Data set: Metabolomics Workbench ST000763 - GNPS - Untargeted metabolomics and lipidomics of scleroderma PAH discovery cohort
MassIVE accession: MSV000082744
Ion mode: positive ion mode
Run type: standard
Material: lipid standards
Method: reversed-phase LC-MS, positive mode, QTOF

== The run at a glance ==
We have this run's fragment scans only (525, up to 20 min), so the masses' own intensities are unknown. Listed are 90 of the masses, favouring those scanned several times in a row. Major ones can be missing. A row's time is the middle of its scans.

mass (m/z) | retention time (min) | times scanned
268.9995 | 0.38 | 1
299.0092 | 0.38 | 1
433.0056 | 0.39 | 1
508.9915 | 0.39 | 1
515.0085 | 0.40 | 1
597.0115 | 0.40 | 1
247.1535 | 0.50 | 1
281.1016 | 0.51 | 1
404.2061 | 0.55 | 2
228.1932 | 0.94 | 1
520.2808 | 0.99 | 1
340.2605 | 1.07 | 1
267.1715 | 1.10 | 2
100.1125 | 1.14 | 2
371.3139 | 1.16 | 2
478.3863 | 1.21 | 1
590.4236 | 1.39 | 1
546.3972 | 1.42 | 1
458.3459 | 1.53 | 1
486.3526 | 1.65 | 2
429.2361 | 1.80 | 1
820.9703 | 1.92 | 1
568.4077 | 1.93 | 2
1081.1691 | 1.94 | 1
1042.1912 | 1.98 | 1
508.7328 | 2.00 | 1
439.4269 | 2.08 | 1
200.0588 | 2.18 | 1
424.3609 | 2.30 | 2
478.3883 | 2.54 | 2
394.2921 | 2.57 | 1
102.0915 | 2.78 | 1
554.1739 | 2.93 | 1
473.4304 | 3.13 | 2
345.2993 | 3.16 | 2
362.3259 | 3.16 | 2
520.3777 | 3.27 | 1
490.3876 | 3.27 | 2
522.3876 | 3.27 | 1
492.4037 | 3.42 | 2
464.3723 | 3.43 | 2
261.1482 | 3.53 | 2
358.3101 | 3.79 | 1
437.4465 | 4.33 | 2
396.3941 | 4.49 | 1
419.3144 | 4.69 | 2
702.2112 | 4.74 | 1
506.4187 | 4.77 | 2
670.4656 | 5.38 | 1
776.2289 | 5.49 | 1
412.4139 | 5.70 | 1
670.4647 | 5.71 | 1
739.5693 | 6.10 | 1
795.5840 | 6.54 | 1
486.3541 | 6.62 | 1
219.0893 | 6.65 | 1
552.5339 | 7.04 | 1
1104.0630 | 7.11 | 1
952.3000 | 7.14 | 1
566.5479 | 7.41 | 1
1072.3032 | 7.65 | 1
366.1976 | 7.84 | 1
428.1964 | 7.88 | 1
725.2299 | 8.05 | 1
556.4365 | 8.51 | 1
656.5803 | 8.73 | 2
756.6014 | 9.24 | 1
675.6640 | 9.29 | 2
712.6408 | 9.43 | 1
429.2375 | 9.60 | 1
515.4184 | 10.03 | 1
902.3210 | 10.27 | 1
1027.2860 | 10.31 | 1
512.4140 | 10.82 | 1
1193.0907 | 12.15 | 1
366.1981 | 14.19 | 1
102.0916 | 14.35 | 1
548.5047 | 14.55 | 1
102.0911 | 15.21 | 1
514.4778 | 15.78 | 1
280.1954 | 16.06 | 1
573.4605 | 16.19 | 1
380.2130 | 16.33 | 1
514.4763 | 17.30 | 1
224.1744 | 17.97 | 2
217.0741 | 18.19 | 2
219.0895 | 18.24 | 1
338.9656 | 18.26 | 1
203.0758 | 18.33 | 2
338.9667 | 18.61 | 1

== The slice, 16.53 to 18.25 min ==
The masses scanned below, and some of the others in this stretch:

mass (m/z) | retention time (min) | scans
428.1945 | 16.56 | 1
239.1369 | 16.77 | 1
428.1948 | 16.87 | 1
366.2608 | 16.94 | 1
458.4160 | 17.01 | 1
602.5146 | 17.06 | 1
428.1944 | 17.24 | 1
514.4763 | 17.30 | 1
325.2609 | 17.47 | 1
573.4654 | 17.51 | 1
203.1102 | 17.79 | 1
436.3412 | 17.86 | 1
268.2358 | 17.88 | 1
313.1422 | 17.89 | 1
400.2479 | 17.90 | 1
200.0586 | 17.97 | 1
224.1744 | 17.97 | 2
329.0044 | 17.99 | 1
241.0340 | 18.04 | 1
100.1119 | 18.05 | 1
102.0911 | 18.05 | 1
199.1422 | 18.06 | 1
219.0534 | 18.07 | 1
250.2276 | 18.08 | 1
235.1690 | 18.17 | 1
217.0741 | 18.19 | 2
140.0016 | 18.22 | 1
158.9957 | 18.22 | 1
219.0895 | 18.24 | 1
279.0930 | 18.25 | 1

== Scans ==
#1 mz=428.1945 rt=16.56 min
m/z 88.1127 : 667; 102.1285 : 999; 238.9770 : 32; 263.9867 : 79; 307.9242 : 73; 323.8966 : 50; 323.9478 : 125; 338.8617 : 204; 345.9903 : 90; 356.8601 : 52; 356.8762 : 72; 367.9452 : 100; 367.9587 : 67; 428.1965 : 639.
By mass alone: 102.1285 C6H16N+, 88.1127 C5H14N+.

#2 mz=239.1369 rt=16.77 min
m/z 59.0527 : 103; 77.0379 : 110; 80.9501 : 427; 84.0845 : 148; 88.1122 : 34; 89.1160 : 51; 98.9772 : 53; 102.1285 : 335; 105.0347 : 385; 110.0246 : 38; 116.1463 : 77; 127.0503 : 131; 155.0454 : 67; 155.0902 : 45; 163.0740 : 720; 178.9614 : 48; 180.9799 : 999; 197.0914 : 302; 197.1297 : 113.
Precursor loses C3H6 to 197.0914. By mass alone: 102.1285 C6H16N+.

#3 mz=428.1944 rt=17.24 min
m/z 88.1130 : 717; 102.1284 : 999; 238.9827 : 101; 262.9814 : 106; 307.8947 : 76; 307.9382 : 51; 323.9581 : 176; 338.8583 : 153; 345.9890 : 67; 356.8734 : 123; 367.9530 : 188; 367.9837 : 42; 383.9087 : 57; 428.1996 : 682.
By mass alone: 102.1284 C6H16N+, 88.1130 C5H14N+.

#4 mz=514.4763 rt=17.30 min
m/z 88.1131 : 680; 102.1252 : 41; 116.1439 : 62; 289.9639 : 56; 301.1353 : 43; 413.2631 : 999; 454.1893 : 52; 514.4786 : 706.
By mass alone: 116.1439 C7H18N+, 88.1131 C5H14N+.

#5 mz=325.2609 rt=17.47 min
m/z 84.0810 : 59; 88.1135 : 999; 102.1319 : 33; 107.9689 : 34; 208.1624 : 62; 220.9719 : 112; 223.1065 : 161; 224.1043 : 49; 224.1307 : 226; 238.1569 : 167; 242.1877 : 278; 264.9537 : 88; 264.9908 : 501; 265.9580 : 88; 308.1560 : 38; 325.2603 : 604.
By mass alone: 88.1135 C5H14N+, 84.0810 C5H10N+.

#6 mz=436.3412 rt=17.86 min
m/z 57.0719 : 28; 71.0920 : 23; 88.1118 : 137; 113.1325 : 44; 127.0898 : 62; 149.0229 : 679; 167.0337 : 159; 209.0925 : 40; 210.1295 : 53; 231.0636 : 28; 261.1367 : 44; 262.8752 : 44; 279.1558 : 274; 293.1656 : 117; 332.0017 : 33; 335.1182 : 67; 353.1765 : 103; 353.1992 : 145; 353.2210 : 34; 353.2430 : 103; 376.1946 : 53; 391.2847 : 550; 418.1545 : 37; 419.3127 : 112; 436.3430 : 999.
Tentative composition C26H46NO4+. This scan alone may not settle the call. Confidence 0.83.
Peak assignments: m/z 113.1325 C8H17+; m/z 149.0229 C8H5O3+; m/z 167.0337 C8H7O4+; m/z 210.1295 C15H16N+; m/z 391.2847 C24H39O4+ loss of C2H7N; m/z 419.3127 C26H43O4+ loss of NH3; m/z 436.3430 precursor

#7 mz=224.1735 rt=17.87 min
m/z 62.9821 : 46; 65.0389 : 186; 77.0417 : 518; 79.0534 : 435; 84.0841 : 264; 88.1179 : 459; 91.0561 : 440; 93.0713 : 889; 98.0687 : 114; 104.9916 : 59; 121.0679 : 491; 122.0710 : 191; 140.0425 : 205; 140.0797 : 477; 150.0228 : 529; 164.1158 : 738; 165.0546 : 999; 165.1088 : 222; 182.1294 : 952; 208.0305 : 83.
Unassigned.

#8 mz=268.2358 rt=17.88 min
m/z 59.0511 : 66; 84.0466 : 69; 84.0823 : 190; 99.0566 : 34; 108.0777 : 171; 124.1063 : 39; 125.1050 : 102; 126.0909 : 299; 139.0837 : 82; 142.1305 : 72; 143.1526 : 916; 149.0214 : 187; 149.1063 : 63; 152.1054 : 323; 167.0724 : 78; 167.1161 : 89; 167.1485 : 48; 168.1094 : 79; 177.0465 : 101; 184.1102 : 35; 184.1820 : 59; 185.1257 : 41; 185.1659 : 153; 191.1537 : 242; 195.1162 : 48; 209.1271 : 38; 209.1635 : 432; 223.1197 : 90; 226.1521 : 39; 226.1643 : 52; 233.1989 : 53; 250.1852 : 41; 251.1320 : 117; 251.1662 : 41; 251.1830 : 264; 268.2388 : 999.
Precursor loses C3H9N to 209.1635.

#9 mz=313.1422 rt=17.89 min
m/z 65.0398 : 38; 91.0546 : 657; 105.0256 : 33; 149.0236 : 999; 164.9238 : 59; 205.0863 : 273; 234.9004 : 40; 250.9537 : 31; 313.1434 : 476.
Likely Benzyl butyl phthalate, CCCCOC(=O)c1ccccc1C(=O)OCc1ccccc1 or a close isomer (C19H20O4, [M+H]+). Confidence 0.81.
Peak assignments: m/z 91.0546 C7H7+; m/z 149.0236 C8H5O3+ loss of C11H16O; m/z 205.0863 C12H13O3+ loss of C7H8O; m/z 313.1434 precursor
Candidates for C19H20O4 [M+H]+, with the chance of each: Benzyl butyl phthalate, CCCCOC(=O)c1ccccc1C(=O)OCc1ccccc1: 0.45; something else: 0.55

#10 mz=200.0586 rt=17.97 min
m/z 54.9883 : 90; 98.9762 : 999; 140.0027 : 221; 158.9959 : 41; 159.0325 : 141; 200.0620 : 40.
Probably not a sample metabolite as such: calcium adduct ion, CaC7H14NO3+. Confidence 0.58.

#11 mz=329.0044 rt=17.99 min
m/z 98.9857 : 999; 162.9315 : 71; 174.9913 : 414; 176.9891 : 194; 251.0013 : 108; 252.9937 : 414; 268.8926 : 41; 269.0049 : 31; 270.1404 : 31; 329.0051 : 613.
C10H14KN2O4S2+; most likely C10H14N2O4S2 as [M+K]+. No structure assigned. Confidence 0.85. Class: Benzene and substituted derivatives. This scan alone may not settle the call.
Peak assignments: m/z 98.9857 C2H4KO2+; m/z 174.9913 C6H4KN2O2+ loss of C4H10O2S2; m/z 176.9891 C6H6KN2S+ loss of C4H8O4S; m/z 252.9937 C9H10KO4S+ loss of CH4N2S; m/z 329.0051 precursor

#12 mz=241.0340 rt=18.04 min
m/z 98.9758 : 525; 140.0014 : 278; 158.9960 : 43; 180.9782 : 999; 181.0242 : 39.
Likely metal adduct ion. Confidence 0.53.

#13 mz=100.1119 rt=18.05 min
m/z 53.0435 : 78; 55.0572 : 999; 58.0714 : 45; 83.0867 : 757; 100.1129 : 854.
Composition C6H14N+; not identified further.

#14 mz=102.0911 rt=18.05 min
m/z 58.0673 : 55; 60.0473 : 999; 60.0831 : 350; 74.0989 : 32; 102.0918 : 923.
Tentative composition C5H12NO+.

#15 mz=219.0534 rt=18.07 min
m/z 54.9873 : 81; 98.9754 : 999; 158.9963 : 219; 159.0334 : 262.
Likely metal adduct ion. Confidence 0.60.

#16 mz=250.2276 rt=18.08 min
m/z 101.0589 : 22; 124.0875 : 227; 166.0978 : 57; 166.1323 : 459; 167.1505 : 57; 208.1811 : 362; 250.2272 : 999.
Tentative composition C15H28N3+. This scan alone may not settle the call. Confidence 0.72.
Peak assignments: m/z 124.0875 C6H10N3+ loss of C9H18; m/z 208.1811 C12H22N3+ loss of C3H6; m/z 250.2272 precursor

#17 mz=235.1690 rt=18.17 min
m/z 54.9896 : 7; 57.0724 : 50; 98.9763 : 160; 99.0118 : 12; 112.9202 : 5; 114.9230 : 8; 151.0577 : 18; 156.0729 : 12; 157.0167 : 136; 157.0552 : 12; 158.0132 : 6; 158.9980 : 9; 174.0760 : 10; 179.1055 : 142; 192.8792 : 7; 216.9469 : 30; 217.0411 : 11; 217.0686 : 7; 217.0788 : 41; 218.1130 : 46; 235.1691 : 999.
Tentative composition C15H23O2+.

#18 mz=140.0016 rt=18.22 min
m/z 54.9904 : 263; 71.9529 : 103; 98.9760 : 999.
Likely inorganic or metal-containing ion. Confidence 0.80.

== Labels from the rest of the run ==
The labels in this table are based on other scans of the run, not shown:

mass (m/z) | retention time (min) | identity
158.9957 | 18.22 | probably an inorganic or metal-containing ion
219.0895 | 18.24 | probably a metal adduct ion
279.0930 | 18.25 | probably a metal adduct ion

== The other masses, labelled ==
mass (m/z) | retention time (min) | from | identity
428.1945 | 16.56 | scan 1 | no label
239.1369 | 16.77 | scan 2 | no label
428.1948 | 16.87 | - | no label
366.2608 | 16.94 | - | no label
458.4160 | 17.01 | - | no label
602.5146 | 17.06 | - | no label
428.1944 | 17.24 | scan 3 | no label
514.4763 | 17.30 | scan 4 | no label
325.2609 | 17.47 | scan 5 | no label
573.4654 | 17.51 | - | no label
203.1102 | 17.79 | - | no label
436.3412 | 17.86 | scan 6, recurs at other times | tentatively C26H46NO4+ (perhaps background, or a peak's tail)
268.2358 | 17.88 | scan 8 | no label
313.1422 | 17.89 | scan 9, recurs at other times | likely Benzyl butyl phthalate or an isomer, C19H20O4 [M+H]+, usually a lab contaminant (perhaps background, or a peak's tail)
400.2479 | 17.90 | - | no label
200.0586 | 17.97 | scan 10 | probably a calcium adduct ion
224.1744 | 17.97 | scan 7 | no label
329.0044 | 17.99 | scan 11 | probably C10H14N2O4S2 [M+K]+
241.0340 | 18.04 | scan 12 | probably a metal adduct ion
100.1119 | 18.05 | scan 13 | probably C6H14N+
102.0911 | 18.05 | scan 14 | tentatively C5H12NO+
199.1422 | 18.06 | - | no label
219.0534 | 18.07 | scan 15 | probably a metal adduct ion
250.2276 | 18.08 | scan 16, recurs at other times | tentatively C15H28N3+ (perhaps background, or a peak's tail)
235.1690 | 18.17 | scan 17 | tentatively C15H23O2+
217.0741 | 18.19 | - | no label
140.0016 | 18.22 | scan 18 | probably an inorganic or metal-containing ion